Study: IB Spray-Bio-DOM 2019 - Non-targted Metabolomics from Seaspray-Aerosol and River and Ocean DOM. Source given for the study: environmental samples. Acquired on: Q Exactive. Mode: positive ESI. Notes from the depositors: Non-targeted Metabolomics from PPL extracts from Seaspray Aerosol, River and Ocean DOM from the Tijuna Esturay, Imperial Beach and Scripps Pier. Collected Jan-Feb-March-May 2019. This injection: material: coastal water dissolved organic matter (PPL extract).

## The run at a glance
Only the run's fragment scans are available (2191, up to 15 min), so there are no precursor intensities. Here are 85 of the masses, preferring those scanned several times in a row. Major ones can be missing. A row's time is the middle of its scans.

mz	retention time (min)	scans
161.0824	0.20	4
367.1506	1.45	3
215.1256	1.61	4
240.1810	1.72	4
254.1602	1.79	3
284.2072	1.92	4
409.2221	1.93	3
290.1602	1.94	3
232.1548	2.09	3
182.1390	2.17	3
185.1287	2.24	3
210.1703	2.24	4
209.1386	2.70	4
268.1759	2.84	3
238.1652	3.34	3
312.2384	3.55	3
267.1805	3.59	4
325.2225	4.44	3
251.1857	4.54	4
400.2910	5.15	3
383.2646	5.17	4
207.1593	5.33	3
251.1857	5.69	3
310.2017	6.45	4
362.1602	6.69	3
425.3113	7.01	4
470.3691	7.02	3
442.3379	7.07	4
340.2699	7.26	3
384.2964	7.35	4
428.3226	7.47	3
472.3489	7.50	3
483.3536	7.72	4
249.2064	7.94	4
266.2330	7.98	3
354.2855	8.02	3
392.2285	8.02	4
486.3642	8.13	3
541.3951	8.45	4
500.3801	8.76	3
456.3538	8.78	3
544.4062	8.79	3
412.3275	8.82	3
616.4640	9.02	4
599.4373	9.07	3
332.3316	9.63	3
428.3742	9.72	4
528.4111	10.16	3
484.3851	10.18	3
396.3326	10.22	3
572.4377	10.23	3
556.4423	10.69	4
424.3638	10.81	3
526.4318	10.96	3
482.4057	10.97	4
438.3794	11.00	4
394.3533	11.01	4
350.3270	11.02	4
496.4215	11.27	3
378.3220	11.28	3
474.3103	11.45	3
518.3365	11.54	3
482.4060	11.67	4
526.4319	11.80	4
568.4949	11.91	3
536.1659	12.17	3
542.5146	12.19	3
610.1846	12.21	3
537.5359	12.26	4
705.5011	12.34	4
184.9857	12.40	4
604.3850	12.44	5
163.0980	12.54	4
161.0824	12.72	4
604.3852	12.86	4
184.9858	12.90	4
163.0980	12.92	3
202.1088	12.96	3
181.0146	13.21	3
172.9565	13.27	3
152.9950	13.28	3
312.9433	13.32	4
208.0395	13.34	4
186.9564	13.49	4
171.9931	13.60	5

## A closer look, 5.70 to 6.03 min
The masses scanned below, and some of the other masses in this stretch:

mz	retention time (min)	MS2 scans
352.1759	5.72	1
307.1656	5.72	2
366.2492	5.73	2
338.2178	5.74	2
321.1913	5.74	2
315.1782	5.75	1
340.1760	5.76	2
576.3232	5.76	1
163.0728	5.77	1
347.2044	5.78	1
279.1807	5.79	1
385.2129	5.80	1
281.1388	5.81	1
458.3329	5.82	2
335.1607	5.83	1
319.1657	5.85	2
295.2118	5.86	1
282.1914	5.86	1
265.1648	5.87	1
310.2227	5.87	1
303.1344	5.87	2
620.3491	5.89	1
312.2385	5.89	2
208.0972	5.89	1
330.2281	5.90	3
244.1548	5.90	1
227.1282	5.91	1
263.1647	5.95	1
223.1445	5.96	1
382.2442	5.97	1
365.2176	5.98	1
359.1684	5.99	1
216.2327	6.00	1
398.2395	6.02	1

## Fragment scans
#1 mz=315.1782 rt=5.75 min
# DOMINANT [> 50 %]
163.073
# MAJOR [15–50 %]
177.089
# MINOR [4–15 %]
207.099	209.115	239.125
C14H28NaO6+; most likely C14H28O6 as [M+Na]+. No structure assigned. Another ion of the same compound would help confirm this.
Peaks:
  209.115 C10H18NaO3+ loss of C4H10O3
  239.125 C11H20NaO4+ loss of C3H8O2

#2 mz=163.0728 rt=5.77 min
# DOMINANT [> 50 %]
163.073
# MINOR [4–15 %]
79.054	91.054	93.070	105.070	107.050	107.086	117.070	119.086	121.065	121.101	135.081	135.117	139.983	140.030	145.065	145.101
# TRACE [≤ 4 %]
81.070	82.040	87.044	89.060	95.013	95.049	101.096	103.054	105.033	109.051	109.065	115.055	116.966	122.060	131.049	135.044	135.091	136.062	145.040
By mass alone: 136.062 C5H6N5+, 122.060 C7H8NO+, 121.065 C8H9O+, 109.065 C7H9O+, 109.051 C4H5N4+, 107.086 C8H11+, 107.050 C7H7O+, 95.049 C6H7O+, 93.070 C7H9+, 91.054 C7H7+, 89.060 C4H9O2+, 87.044 C4H7O2+, 82.040 C3H4N3+, 81.070 C6H9+, 79.054 C6H7+. Often a marker: 91.054 (benzyl or tropylium), 89.060 (polyethylene glycol unit); isomers are possible.

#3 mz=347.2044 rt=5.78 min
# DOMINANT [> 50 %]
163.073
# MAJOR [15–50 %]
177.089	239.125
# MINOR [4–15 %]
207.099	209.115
[M+H]+ of C13H26N6O5; best candidate, uncertain: COCNc1nc(N(COC)COC)nc(N(COC)COC)n1. Class: Triazines.
Candidates for C13H26N6O5 [M+H]+, with the chance of each:
  COCNc1nc(N(COC)COC)nc(N(COC)COC)n1: 0.69
  other: 0.31
Peaks:
  163.073 C6H7N6+
  177.089 C7H9N6+

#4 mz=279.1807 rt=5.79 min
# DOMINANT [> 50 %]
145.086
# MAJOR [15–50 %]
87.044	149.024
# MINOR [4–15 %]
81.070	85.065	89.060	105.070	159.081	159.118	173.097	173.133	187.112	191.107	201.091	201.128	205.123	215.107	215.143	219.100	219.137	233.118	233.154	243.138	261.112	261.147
C13H27O6+; most likely C13H26O6 as [M+H]+. No structure assigned.
Peaks:
  81.070 C6H9+
  85.065 C5H9O+ loss of C8H18O5
  87.044 C4H7O2+ loss of C9H20O4
  89.060 C4H9O2+ loss of C9H18O4
  105.070 C8H9+
  145.086 C7H13O3+ loss of C6H14O3
  159.118 C12H15+
  191.107 C12H15O2+

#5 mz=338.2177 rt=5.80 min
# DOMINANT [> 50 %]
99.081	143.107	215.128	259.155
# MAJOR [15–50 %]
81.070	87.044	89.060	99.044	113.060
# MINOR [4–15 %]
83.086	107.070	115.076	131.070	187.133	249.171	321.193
C15H32NO7+; most likely C15H28O7 as [M+NH4]+. No structure assigned.
Peaks:
  81.070 C6H9+
  83.086 C6H11+
  87.044 C4H7O2+
  89.060 C4H9O2+
  99.044 C5H7O2+
  99.081 C6H11O+
  107.070 C4H11O3+
  113.060 C6H9O2+
  115.076 C6H11O2+
  131.070 C6H11O3+
  143.107 C8H15O2+ loss of C7H17NO5
  187.133 C10H19O3+ loss of C5H13NO4
  249.171 C12H25O5+ loss of C3H7NO2
  259.155 C13H23O5+

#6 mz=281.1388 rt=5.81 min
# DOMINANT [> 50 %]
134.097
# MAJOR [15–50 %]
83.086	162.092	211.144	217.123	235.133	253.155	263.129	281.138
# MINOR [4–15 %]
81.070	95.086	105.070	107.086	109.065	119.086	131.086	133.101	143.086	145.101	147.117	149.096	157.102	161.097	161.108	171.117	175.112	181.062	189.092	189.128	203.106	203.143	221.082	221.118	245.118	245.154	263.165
Ion formula C15H21O5+; adduct and structure open.

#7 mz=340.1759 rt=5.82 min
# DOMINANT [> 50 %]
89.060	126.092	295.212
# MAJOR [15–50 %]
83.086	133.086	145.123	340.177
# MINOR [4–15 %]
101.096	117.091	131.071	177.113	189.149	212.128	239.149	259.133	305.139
Best ion formula, uncertain: C17H26NO6+.
Peaks:
  83.086 C6H11+
  89.060 C4H9O2+
  101.096 C6H13O+
  117.091 C6H13O2+
  131.071 C6H11O3+
  133.086 C6H13O3+
  145.123 C8H17O2+ loss of C9H9NO4
  177.113 C8H17O4+ loss of C9H9NO2
  189.149 C10H21O3+ loss of C7H5NO3
  212.128 C11H18NO3+ loss of C6H8O3
  259.133 C16H19O3+
  305.139 C17H21O5+ loss of H2O + NH3
  340.177 precursor

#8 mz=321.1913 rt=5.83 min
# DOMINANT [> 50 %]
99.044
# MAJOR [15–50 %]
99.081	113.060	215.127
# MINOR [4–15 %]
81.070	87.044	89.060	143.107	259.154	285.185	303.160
Comes out with scan 5, and the two masses fit one molecule, C15H28O7, as [M+NH4]+ there and [M+H]+ here. The ion is then C15H29O7+.
Peaks:
  81.070 C6H9+
  87.044 C4H7O2+
  89.060 C4H9O2+
  99.044 C5H7O2+
  99.081 C6H11O+
  113.060 C6H9O2+
  143.107 C8H15O2+ loss of C7H14O5
  215.127 C11H19O4+ loss of C4H10O3
  259.154 C13H23O5+ loss of C2H6O2

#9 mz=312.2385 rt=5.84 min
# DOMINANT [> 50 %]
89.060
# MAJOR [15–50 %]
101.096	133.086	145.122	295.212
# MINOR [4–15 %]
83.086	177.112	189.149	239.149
[M+NH4]+ of C14H30O6, probably 2-[2-[2-[2-(2-butoxyethoxy)ethoxy]ethoxy]ethoxy]ethanol, CCCCOCCOCCOCCOCCOCCO. Class: Organooxygen compounds.
Candidates for C14H30O6 [M+NH4]+, with the chance of each:
  2-[2-[2-[2-(2-butoxyethoxy)ethoxy]ethoxy]ethoxy]ethanol, CCCCOCCOCCOCCOCCOCCO: 0.73
  other: 0.27
Peaks:
  83.086 C6H11+
  89.060 C4H9O2+
  101.096 C6H13O+
  133.086 C6H13O3+
  145.122 C8H17O2+
  239.149 C10H23O6+ loss of C4H11N
  295.212 C14H31O6+ loss of NH3

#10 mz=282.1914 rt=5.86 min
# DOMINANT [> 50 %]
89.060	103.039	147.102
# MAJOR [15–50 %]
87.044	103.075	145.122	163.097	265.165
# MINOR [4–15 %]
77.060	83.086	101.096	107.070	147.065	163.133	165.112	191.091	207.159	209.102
[M+NH4]+ of C12H24O6; best candidate, uncertain: 2-[2-[2-(2-butoxyethoxy)ethoxy]ethoxy]acetic acid, CCCCOCCOCCOCCOCC(=O)O. Class: Carboxylic acids and derivatives.
Candidates for C12H24O6 [M+NH4]+, with the chance of each:
  2-[2-[2-(2-butoxyethoxy)ethoxy]ethoxy]acetic acid, CCCCOCCOCCOCCOCC(=O)O: 0.52
  other: 0.48
Peaks:
  77.060 C3H9O2+
  83.086 C6H11+
  87.044 C4H7O2+
  89.060 C4H9O2+ loss of C8H19NO4
  101.096 C6H13O+ loss of C6H15NO5
  103.039 C4H7O3+
  103.075 C5H11O2+ loss of C7H17NO4
  107.070 C4H11O3+ loss of C8H17NO3
  145.122 C8H17O2+ loss of C4H11NO4
  147.065 C6H11O4+
  147.102 C7H15O3+ loss of C5H13NO3
  163.097 C7H15O4+ loss of C5H13NO2
  163.133 C8H19O3+ loss of C4H9NO3
  165.112 C7H17O4+ loss of C5H11NO2
  207.159 C10H23O4+ loss of C2H5NO2
  209.102 C8H17O6+ loss of C4H11N
  265.165 C12H25O6+ loss of NH3

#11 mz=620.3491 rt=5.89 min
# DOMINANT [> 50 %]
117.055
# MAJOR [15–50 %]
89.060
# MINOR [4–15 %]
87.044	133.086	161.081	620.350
C26H54NO15+; most likely C26H50O15 as [M+NH4]+. No structure assigned. Class: Carboxylic acids and derivatives.
Candidates for C26H50O15 [M+NH4]+, with the chance of each:
  COC(=O)COCCOCCOCCOCCOCCOCCOCCOCCOCCOCCOCC(=O)OC: 0.45
  O=C(O)CCOCCOCCOCCOCCOCCOCCOCCOCCOCCOCCOCCC(=O)O: 0.24
  other: 0.31
Peaks:
  87.044 C4H7O2+
  89.060 C4H9O2+
  117.055 C5H9O3+
  133.086 C6H13O3+
  161.081 C7H13O4+
  620.350 precursor

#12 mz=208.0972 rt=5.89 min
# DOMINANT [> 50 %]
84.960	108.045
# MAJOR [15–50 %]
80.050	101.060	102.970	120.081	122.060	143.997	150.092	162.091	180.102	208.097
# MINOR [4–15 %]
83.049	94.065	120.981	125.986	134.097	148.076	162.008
Probably not a sample metabolite as such: calcium adduct ion, CaC5H18N3O3+.

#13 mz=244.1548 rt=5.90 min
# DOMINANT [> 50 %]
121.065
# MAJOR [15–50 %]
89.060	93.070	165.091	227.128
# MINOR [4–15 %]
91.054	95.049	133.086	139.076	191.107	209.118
Ion formula C12H22NO4+; adduct and structure open. Class: Phenol ethers.
Peaks:
  89.060 C4H9O2+ loss of C8H13NO2
  91.054 C7H7+
  93.070 C7H9+ loss of C5H13NO4
  95.049 C6H7O+ loss of C6H15NO3
  121.065 C8H9O+
  133.086 C6H13O3+ loss of C6H9NO
  139.076 C8H11O2+ loss of C4H11NO2
  165.091 C10H13O2+
  191.107 C12H15O2+ loss of 2 H2O + NH3
  209.118 C12H17O3+ loss of H2O + NH3
  227.128 C12H19O4+ loss of NH3

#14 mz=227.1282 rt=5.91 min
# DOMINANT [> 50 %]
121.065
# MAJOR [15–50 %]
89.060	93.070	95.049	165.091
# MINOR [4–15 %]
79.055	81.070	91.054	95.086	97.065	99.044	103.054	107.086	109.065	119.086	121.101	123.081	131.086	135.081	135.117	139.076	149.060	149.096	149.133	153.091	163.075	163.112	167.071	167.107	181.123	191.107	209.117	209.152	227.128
Ion formula C12H19O4+; adduct and structure open.
Peaks:
  79.055 C6H7+ loss of C6H12O4
  81.070 C6H9+ loss of C6H10O4
  89.060 C4H9O2+ loss of C8H10O2
  91.054 C7H7+ loss of C5H12O4
  93.070 C7H9+ loss of C5H10O4
  95.049 C6H7O+ loss of C6H12O3
  95.086 C7H11+ loss of C5H8O4
  97.065 C6H9O+ loss of C6H10O3
  99.044 C5H7O2+ loss of C7H12O2
  103.054 C8H7+
  107.086 C8H11+ loss of C4H8O4
  109.065 C7H9O+ loss of C5H10O3
  119.086 C9H11+ loss of C3H8O4
  121.065 C8H9O+ loss of C4H10O3
  121.101 C9H13+ loss of C3H6O4
  123.081 C8H11O+ loss of C4H8O3
  131.086 C10H11+
  135.081 C9H11O+ loss of C3H8O3
  135.117 C10H15+ loss of C2H4O4
  139.076 C8H11O2+ loss of C4H8O2
  149.060 C9H9O2+
  149.096 C10H13O+ loss of C2H6O3
  149.133 C11H17+ loss of CH2O4
  153.091 C9H13O2+ loss of C3H6O2
  163.075 C10H11O2+
  163.112 C11H15O+ loss of CH2O2 + H2O
  165.091 C10H13O2+ loss of C2H6O2
  167.071 C9H11O3+ loss of C3H8O
  167.107 C10H15O2+ loss of C2H4O2
  181.123 C11H17O2+ loss of CH2O2
  191.107 C12H15O2+ loss of 2 H2O
  209.117 C12H17O3+ loss of H2O
  227.128 precursor

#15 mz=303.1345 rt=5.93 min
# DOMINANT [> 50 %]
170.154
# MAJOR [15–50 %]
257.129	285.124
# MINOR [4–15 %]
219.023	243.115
Ion formula C16H19N2O4+; adduct and structure open. A better scan would help confirm this. Much of the strong signal is not assigned to this ion.

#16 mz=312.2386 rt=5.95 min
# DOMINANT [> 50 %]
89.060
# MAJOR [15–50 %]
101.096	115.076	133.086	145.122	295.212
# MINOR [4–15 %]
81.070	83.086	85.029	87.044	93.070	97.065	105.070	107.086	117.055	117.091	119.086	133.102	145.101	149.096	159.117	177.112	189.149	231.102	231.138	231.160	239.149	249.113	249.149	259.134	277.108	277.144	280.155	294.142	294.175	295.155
[M+NH4]+ of C14H30O6; best candidate, uncertain: 2-[2-[2-[2-(2-butoxyethoxy)ethoxy]ethoxy]ethoxy]ethanol, CCCCOCCOCCOCCOCCOCCO. Class: Organooxygen compounds.
Candidates for C14H30O6 [M+NH4]+, with the chance of each:
  2-[2-[2-[2-(2-butoxyethoxy)ethoxy]ethoxy]ethoxy]ethanol, CCCCOCCOCCOCCOCCOCCO: 0.60
  other: 0.40
Peaks:
  81.070 C6H9+
  83.086 C6H11+
  85.029 C4H5O2+
  87.044 C4H7O2+
  89.060 C4H9O2+
  93.070 C7H9+
  97.065 C6H9O+
  101.096 C6H13O+
  105.070 C8H9+
  107.086 C8H11+
  115.076 C6H11O2+
  117.055 C5H9O3+
  117.091 C6H13O2+
  119.086 C9H11+
  133.086 C6H13O3+
  133.102 C10H13+
  145.101 C11H13+
  145.122 C8H17O2+
  149.096 C10H13O+
  159.117 C12H15+
  231.160 C12H23O4+
  239.149 C10H23O6+ loss of C4H11N
  295.212 C14H31O6+ loss of NH3

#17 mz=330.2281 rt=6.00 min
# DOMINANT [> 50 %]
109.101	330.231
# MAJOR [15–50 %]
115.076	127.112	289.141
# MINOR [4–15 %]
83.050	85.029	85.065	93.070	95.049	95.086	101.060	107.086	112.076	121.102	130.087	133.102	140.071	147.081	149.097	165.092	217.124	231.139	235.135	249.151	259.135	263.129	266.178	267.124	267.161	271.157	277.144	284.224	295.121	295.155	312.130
Candidate ion formulas, none certain: C17H32NO5+ 0.78. If right, neutral C17H31NO5, [M+H]+. Assuming C17H32NO5+: assigned product ions: 231.139 C15H19O2+, 165.092 C10H13O2+, 149.097 C10H13O+, 147.081 C10H11O+, 140.071 C7H10NO2+, 133.102 C10H13+, 130.087 C6H12NO2+, 127.112 C8H15O+, 121.102 C9H13+, 115.076 C6H11O2+, 112.076 C6H10NO+, 109.101 C8H13+, 107.086 C8H11+, 101.060 C5H9O2+, 95.086 C7H11+, 95.049 C6H7O+, 93.070 C7H9+, 85.065 C5H9O+, 85.029 C4H5O2+, 83.050 C5H7O+.

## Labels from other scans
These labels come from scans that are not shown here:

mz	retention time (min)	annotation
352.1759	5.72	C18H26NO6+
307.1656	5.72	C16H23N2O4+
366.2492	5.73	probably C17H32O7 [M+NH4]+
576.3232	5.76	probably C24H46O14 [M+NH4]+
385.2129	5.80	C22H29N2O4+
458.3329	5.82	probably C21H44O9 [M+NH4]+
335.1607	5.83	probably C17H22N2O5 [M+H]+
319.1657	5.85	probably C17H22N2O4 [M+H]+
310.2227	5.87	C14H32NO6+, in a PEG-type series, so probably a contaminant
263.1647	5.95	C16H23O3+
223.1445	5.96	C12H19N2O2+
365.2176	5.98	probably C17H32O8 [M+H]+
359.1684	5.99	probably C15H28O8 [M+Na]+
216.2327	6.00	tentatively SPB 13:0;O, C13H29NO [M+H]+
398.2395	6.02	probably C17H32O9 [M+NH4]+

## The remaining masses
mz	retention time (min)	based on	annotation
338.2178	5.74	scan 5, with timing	probably [M+NH4]+ of the molecule that gives 321.1913 (C15H28O7)
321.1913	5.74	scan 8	probably C15H28O7 [M+H]+
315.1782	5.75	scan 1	probably C14H28O6 [M+Na]+
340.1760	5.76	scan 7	tentatively C17H26NO6+
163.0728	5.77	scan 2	unassigned
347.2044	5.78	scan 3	tentatively COCNc1nc(N(COC)COC)nc(N(COC)COC)n1, C13H26N6O5 [M+H]+, usually a lab contaminant
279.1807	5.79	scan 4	probably C13H26O6 [M+H]+
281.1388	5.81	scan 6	probably C15H21O5+
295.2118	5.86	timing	probably [M+H]+ of the molecule that gives 312.2385 (C14H30O6), usually a lab contaminant
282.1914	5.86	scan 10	tentatively 2-[2-[2-(2-butoxyethoxy)ethoxy]ethoxy]acetic acid, C12H24O6 [M+NH4]+, usually a lab contaminant
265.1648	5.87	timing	probably [M+H]+ of the molecule that gives 282.1914 (C12H24O6), usually a lab contaminant
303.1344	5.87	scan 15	probably C16H19N2O4+ (the spectrum may be mixed)
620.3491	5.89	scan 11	probably C26H50O15 [M+NH4]+
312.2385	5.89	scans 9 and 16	likely 2-[2-[2-[2-(2-butoxyethoxy)ethoxy]ethoxy]ethoxy]ethanol, C14H30O6 [M+NH4]+, usually a lab contaminant
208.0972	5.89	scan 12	probably a calcium adduct ion
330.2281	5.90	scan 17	unassigned
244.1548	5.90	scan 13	C12H22NO4+, in a PEG-type series, so probably a contaminant
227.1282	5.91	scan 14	C12H19O4+
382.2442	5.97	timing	probably [M+NH4]+ of the molecule that gives 365.2176 (C17H32O8)

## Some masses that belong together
- At 5.74 min, 2 masses probably come from one molecule, C15H28O7: 321.1913 [M+H]+ and 338.2178 [M+NH4]+.
- At 5.86 min, 2 masses probably come from one molecule, tentatively 2-[2-[2-(2-butoxyethoxy)ethoxy]ethoxy]acetic acid (C12H24O6), usually a lab contaminant: 282.1914 [M+NH4]+ and 265.1648 [M+H]+.
- At 5.89 min, 2 masses probably come from one molecule, likely 2-[2-[2-[2-(2-butoxyethoxy)ethoxy]ethoxy]ethoxy]ethanol (C14H30O6), usually a lab contaminant: 312.2385 [M+NH4]+ and 295.2118 [M+H]+.
- At 5.98 min, 2 masses probably come from one molecule, C17H32O8: 365.2176 [M+H]+ and 382.2442 [M+NH4]+.